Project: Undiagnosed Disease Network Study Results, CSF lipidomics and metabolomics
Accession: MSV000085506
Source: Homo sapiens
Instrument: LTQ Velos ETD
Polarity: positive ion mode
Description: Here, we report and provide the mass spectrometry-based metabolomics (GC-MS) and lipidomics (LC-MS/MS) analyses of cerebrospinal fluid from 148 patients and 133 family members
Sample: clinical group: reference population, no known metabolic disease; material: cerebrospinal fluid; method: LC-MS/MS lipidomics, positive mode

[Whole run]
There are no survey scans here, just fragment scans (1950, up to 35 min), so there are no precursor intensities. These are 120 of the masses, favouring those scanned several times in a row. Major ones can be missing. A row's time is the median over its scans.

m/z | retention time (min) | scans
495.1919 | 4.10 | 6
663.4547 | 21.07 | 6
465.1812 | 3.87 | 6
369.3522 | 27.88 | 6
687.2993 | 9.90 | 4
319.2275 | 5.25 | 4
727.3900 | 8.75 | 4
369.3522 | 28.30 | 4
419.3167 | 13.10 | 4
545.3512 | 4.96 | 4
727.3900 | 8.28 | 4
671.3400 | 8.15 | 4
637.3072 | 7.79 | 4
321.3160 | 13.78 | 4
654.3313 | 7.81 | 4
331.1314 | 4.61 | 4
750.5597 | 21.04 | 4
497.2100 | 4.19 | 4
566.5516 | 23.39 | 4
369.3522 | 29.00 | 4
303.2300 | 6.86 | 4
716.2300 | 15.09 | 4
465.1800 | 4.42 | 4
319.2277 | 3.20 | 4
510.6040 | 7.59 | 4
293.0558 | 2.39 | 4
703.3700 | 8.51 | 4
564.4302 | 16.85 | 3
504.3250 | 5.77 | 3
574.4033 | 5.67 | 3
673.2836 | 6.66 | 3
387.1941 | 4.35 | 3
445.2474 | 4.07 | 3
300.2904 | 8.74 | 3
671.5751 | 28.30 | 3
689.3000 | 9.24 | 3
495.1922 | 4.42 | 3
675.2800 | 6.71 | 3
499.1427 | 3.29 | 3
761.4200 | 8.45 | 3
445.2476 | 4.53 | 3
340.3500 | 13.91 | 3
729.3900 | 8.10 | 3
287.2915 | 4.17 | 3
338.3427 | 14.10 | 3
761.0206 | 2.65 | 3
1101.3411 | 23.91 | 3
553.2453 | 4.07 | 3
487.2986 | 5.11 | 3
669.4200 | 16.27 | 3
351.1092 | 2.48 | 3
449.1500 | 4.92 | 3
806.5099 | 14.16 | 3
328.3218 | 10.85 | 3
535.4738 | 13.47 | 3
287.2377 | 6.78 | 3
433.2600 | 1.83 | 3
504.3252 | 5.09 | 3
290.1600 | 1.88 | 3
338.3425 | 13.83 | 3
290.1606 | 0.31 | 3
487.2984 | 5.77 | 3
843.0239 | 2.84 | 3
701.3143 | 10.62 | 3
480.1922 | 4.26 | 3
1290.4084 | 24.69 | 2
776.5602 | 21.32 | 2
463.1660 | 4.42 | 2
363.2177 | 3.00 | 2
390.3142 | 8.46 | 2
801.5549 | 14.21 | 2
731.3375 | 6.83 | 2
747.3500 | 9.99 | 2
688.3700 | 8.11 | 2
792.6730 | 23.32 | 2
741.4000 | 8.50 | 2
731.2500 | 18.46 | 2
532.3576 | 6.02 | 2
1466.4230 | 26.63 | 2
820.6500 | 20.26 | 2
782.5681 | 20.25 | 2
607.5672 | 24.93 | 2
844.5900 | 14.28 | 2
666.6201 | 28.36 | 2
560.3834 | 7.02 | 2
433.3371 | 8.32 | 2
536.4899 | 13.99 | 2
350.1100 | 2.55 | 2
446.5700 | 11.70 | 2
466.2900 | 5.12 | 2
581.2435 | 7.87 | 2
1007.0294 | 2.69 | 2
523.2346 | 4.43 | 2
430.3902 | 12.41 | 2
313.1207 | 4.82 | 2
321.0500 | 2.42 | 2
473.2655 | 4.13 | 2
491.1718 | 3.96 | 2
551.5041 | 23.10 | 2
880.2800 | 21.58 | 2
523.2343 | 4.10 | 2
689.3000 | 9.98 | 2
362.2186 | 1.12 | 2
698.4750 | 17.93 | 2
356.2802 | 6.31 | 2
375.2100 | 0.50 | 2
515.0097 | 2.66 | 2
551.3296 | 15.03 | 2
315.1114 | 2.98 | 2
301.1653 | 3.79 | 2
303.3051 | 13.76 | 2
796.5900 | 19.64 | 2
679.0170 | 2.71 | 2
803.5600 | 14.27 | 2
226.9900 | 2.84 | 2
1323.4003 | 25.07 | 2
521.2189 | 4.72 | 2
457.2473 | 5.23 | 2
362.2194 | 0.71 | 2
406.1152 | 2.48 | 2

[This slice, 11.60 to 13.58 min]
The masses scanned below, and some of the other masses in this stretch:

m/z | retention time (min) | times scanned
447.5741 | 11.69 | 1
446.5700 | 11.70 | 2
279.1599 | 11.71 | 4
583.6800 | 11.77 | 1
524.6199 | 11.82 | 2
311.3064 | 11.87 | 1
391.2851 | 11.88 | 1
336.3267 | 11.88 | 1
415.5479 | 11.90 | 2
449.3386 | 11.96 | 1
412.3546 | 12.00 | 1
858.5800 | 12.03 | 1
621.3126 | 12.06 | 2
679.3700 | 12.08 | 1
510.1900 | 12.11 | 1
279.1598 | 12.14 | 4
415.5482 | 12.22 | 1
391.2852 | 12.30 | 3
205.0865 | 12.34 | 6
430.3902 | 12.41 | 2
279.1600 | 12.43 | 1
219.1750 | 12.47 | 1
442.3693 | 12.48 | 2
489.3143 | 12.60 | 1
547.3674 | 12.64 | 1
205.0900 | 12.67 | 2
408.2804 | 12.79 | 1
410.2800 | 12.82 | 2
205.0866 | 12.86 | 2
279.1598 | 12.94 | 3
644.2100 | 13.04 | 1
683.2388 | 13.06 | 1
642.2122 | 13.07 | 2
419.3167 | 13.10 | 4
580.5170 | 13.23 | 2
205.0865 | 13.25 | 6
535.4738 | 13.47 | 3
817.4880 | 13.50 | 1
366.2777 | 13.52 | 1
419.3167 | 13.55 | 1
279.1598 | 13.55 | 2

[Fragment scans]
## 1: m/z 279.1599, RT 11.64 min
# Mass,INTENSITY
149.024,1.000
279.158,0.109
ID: C16H23O4+; most likely C16H22O4 as [M+H]+. No structure assigned. Estimated probability 0.96.
Peak formulas, by exact mass: 149.024: C8H5O3+ (C8H18O lost); 279.158: C16H23O4+ precursor
Structure candidates for C16H22O4 [M+H]+, most likely first: Diisobutyl phthalate, CC(C)COC(=O)c1ccccc1C(=O)OCC(C)C 0.21; Octyl hydrogen phthalate, CCCCCCCCOC(=O)c1ccccc1C(=O)O 0.06; Dibutyl phthalate, CCCCOC(=O)c1ccccc1C(=O)OCCCC 0.06; something else 0.67

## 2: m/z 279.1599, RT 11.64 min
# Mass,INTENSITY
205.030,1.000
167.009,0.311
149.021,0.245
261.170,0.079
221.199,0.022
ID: The ion is C16H23O4+. This scan alone may not settle the call. Some main peaks are unassigned, so the spectrum may be mixed.

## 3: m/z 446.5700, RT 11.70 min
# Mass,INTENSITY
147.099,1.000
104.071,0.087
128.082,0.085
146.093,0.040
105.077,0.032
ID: Likely siloxane background ion. This scan alone may not settle the call. Estimated probability 0.93.

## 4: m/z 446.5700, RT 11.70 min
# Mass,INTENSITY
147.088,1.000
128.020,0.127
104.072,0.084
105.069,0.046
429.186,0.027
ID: Likely siloxane background ion. This scan alone may not settle the call. Estimated probability 0.93.

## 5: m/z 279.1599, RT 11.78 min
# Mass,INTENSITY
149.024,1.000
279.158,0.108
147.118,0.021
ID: C16H23O4+; most likely C16H22O4 as [M+H]+. No structure assigned. Estimated probability 0.96. Class: Benzene and substituted derivatives.
Peak formulas, by exact mass: 149.024: C8H5O3+ (C8H18O lost); 279.158: C16H23O4+ precursor

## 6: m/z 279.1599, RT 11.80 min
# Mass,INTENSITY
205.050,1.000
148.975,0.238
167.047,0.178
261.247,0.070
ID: Ion formula probably C16H23O4+. This scan alone may not settle the call. Some main peaks are unassigned, so the spectrum may be mixed.

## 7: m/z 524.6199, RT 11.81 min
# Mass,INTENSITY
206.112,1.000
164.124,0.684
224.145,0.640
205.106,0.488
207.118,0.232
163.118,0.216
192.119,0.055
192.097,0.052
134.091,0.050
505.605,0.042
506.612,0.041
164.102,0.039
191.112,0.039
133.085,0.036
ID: Likely inorganic or metal-containing ion. This scan alone may not settle the call. Estimated probability 0.66.

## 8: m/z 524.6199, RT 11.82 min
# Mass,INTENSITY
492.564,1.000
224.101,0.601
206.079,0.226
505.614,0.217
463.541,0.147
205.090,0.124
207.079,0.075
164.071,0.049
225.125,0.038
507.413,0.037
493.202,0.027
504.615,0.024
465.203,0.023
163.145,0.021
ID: Likely inorganic or metal-containing ion. This scan alone may not settle the call. Estimated probability 0.64.

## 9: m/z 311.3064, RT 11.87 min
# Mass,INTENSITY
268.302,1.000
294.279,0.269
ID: Ion formula probably C19H39N2O+. This scan alone may not settle the call. Estimated probability 0.82.
Peak formulas, by exact mass: 268.302: C18H38N+ (HNCO lost); 294.279: C19H36NO+ (NH3 lost)

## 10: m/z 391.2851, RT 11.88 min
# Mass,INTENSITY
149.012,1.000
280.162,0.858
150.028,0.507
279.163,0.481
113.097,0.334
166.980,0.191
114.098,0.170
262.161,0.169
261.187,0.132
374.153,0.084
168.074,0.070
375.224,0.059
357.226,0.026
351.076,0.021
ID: Ion formula probably C24H39O4+. Some main peaks are unassigned, so the spectrum may be mixed.

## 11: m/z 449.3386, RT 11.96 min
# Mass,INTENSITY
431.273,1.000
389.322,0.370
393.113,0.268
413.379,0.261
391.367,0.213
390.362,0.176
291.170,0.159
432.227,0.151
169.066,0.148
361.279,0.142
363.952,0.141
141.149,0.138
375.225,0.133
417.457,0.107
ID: Ion formula probably C26H45N2O4+. This scan alone may not settle the call.

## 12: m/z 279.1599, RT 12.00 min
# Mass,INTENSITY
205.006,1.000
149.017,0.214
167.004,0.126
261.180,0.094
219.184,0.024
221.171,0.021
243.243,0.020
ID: The ion is C16H23O4+. This scan alone may not settle the call. Some main peaks are unassigned, so the spectrum may be mixed.

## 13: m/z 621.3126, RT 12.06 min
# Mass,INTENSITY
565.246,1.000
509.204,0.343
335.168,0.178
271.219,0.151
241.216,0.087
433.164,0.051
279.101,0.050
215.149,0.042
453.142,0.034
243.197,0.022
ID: C33H51O7P2+; most likely C33H50O7P2 as [M+H]+. No structure assigned. This scan alone may not settle the call. Estimated probability 0.89.
Peak formulas, by exact mass: 241.216: C15H29O2+; 565.246: C29H43O7P2+ (C4H8 lost)
Structure candidates for C33H50O7P2 [M+H]+, most likely first: CC(C)(C)c1ccc(OP2OCC3(CO2)COP(=O)(Oc2ccc(C(C)(C)C)cc2C(C)(C)C)OC3)c(C(C)(C)C)c1 0.29; CC(C)(C)c1ccc(OP2(=O)OCC3(CO2)COP(=O)(c2ccc(C(C)(C)C)cc2C(C)(C)C)OC3)c(C(C)(C)C)c1 (in silico) 0.03; something else 0.68

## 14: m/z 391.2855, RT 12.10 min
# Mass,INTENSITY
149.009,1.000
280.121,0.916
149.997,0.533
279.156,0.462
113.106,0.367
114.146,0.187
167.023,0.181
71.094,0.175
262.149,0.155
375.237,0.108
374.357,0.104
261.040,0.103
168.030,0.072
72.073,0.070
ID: The ion is C24H39O4+. This scan alone may not settle the call. Some main peaks are unassigned, so the spectrum may be mixed.

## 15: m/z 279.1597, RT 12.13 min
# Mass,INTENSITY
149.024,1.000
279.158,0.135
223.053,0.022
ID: C16H23O4+; most likely C16H22O4 as [M+H]+. No structure assigned. Estimated probability 0.96. Class: Benzene and substituted derivatives.
Peak formulas, by exact mass: 149.024: C8H5O3+ (C8H18O lost); 279.158: C16H23O4+ precursor
Structure candidates for C16H22O4 [M+H]+, most likely first: Diisobutyl phthalate, CC(C)COC(=O)c1ccccc1C(=O)OCC(C)C 0.21; Octyl hydrogen phthalate, CCCCCCCCOC(=O)c1ccccc1C(=O)O 0.06; Dibutyl phthalate, CCCCOC(=O)c1ccccc1C(=O)OCCCC 0.06; something else 0.67

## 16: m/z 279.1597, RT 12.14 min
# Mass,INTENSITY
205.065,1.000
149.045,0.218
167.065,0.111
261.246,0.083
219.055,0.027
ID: The ion is C16H23O4+. This scan alone may not settle the call. Some main peaks are unassigned, so the spectrum may be mixed.

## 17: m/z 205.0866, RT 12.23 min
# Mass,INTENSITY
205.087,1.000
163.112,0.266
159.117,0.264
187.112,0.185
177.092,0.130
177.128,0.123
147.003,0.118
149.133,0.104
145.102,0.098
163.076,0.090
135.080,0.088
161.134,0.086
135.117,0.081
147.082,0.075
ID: Ion formula probably C12H13O3+. This scan alone may not settle the call.

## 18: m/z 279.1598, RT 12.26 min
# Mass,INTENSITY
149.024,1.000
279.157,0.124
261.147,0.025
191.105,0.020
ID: C16H23O4+; most likely C16H22O4 as [M+H]+. No structure assigned. Estimated probability 1.00.
Peak formulas, by exact mass: 149.024: C8H5O3+ (C8H18O lost); 279.157: C16H23O4+ precursor

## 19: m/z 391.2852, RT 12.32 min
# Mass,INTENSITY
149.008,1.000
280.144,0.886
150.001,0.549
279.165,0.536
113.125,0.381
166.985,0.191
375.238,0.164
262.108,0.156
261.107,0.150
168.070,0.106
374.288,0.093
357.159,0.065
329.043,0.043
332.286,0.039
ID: Ion formula probably C24H39O4+. This scan alone may not settle the call. Some main peaks are unassigned, so the spectrum may be mixed.

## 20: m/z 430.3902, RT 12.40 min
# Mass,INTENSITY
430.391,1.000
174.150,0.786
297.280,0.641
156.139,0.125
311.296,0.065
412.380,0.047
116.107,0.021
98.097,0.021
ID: C25H52NO4+; most likely C25H51NO4 as [M+H]+. No structure assigned. Estimated probability 0.98.
Peak formulas, by exact mass: 156.139: C9H18NO+; 174.150: C9H20NO2+; 297.280: C19H37O2+ (C6H15NO2 lost); 311.296: C20H39O2+ (C5H13NO2 lost); 412.380: C25H50NO3+ (H2O lost); 430.391: C25H52NO4+ precursor
Structure candidates for C25H51NO4 [M+H]+, most likely first: CCCCCCCCCCCCCCCC(=O)OC(C)CN(CC(C)O)CC(C)O (in silico) 0.17; something else 0.83

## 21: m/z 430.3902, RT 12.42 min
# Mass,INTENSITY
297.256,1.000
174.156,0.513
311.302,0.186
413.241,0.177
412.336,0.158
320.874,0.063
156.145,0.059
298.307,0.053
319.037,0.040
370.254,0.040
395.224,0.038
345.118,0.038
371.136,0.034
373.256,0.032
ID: The ion is C25H52NO4+. This scan alone may not settle the call.

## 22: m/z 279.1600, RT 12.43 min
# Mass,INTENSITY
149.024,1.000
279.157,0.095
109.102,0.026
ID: C16H23O4+; most likely C16H22O4 as [M+H]+. No structure assigned. Estimated probability 0.97.
Peak formulas, by exact mass: 149.024: C8H5O3+ (C8H18O lost); 279.157: C16H23O4+ precursor

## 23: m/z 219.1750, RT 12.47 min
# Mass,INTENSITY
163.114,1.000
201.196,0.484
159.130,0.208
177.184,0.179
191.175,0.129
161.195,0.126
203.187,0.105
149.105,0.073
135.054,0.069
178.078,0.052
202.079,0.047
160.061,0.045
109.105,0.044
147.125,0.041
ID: Ion formula probably C15H23O+. This scan alone may not settle the call.

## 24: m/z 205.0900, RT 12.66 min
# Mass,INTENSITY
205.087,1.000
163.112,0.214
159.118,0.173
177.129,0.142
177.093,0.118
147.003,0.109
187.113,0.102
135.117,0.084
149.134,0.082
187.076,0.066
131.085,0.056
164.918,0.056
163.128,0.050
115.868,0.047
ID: Unknown.

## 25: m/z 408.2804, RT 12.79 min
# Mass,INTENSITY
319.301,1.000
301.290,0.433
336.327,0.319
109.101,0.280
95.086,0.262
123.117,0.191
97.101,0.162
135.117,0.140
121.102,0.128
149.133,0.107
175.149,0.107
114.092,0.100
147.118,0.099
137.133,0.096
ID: Fragments with one fitting formula: 149.133 C11H17+, 147.118 C11H15+, 137.133 C10H17+, 135.117 C10H15+, 123.117 C9H15+, 121.102 C9H13+, 109.101 C8H13+, 97.101 C7H13+, 95.086 C7H11+.

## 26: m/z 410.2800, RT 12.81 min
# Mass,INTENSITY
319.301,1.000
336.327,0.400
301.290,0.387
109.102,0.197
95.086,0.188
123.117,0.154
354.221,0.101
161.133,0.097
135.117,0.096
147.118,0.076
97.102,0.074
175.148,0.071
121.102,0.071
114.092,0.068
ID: Fragments with one fitting formula: 161.133 C12H17+, 147.118 C11H15+, 135.117 C10H15+, 123.117 C9H15+, 121.102 C9H13+, 109.102 C8H13+, 97.102 C7H13+, 95.086 C7H11+.

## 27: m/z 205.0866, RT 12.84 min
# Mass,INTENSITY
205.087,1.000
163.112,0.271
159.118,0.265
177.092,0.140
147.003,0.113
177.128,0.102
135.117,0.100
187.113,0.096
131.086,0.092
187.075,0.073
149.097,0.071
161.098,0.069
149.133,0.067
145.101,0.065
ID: Ion formula probably C12H13O3+. This scan alone may not settle the call.

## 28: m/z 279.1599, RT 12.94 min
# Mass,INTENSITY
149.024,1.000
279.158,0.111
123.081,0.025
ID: C16H23O4+; most likely C16H22O4 as [M+H]+. No structure assigned. Estimated probability 0.97.
Peak formulas, by exact mass: 149.024: C8H5O3+ (C8H18O lost); 279.158: C16H23O4+ precursor

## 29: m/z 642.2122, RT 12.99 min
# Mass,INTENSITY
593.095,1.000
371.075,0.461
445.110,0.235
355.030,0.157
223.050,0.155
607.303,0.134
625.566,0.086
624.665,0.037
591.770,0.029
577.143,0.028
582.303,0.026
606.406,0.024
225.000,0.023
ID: Likely siloxane background ion. This scan alone may not settle the call. Estimated probability 0.93.

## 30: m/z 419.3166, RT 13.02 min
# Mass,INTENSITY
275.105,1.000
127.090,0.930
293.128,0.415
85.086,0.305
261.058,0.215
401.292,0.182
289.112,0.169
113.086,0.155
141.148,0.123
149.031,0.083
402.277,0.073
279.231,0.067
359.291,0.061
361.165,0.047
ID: The ion is C26H43O4+. This scan alone may not settle the call. Some main peaks are unassigned, so the spectrum may be mixed.

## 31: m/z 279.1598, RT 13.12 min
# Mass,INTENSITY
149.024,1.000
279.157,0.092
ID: C16H23O4+; most likely C16H22O4 as [M+H]+. No structure assigned. Estimated probability 0.94.
Peak formulas, by exact mass: 149.024: C8H5O3+ (C8H18O lost); 279.157: C16H23O4+ precursor
Structure candidates for C16H22O4 [M+H]+, most likely first: Diisobutyl phthalate, CC(C)COC(=O)c1ccccc1C(=O)OCC(C)C 0.23; Dibutyl phthalate, CCCCOC(=O)c1ccccc1C(=O)OCCCC 0.06; Octyl hydrogen phthalate, CCCCCCCCOC(=O)c1ccccc1C(=O)O 0.05; something else 0.66

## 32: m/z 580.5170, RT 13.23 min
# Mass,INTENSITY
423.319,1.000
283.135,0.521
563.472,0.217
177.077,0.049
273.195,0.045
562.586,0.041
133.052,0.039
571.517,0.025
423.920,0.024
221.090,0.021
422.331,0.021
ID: Ion formula probably C32H70NO7+. This scan alone may not settle the call.

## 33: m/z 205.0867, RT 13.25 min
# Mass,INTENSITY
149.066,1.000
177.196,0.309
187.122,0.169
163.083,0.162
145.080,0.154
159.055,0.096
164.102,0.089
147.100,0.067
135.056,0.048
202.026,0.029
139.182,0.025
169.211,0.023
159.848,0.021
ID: Ion formula probably C12H13O3+. This scan alone may not settle the call. Some main peaks are unassigned, so the spectrum may be mixed.

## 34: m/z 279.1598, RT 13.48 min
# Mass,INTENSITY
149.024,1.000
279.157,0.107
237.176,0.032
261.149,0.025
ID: C16H23O4+; most likely C16H22O4 as [M+H]+. No structure assigned. Estimated probability 0.96. Class: Benzene and substituted derivatives.
Peak formulas, by exact mass: 149.024: C8H5O3+ (C8H18O lost); 279.157: C16H23O4+ precursor
Structure candidates for C16H22O4 [M+H]+, most likely first: Diisobutyl phthalate, CC(C)COC(=O)c1ccccc1C(=O)OCC(C)C 0.21; Dibutyl phthalate, CCCCOC(=O)c1ccccc1C(=O)OCCCC 0.07; Octyl hydrogen phthalate, CCCCCCCCOC(=O)c1ccccc1C(=O)O 0.06; something else 0.66

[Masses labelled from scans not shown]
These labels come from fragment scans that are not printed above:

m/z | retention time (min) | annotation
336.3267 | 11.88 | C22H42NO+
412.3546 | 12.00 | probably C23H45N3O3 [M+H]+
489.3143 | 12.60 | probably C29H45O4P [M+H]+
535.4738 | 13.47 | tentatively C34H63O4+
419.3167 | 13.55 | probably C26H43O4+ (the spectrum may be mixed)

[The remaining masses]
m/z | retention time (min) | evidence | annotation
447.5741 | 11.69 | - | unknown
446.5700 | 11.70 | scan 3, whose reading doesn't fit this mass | unknown
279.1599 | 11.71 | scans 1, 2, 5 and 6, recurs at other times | probably C16H22O4 [M+H]+ (perhaps background, or a peak's tail)
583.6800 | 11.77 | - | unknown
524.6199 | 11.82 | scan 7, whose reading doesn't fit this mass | unknown
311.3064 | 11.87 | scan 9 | tentatively C19H39N2O+
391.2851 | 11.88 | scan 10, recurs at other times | tentatively C24H39O4+ (the spectrum may be mixed) (perhaps background, or a peak's tail)
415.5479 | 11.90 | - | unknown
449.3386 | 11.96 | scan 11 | tentatively C26H45N2O4+
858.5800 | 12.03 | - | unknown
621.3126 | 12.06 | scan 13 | probably C33H50O7P2 [M+H]+
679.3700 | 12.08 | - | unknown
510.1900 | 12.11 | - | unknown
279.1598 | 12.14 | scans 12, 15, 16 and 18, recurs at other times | probably C16H22O4 [M+H]+ (perhaps background, or a peak's tail)
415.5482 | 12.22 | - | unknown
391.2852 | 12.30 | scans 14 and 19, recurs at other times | probably C24H39O4+ (the spectrum may be mixed) (perhaps background, or a peak's tail)
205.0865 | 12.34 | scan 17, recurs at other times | tentatively C12H13O3+ (perhaps background, or a peak's tail)
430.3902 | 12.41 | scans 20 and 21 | probably C25H51NO4 [M+H]+
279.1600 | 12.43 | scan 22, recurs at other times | probably C16H22O4 [M+H]+ (perhaps background, or a peak's tail)
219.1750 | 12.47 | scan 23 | tentatively C15H23O+
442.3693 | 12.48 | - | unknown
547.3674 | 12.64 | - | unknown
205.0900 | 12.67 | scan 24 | unknown
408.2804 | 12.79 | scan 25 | unknown
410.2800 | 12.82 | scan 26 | unknown
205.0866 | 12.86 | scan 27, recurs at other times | tentatively C12H13O3+ (perhaps background, or a peak's tail)
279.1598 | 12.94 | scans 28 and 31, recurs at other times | probably C16H22O4 [M+H]+ (perhaps background, or a peak's tail)
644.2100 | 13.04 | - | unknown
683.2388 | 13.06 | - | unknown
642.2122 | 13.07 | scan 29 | probably a siloxane background ion
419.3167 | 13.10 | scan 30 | probably C26H43O4+ (the spectrum may be mixed)
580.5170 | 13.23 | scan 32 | tentatively C32H70NO7+
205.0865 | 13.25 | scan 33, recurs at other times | tentatively C12H13O3+ (the spectrum may be mixed) (perhaps background, or a peak's tail)
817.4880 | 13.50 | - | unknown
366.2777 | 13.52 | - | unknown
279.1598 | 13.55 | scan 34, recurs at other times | probably C16H22O4 [M+H]+ (perhaps background, or a peak's tail)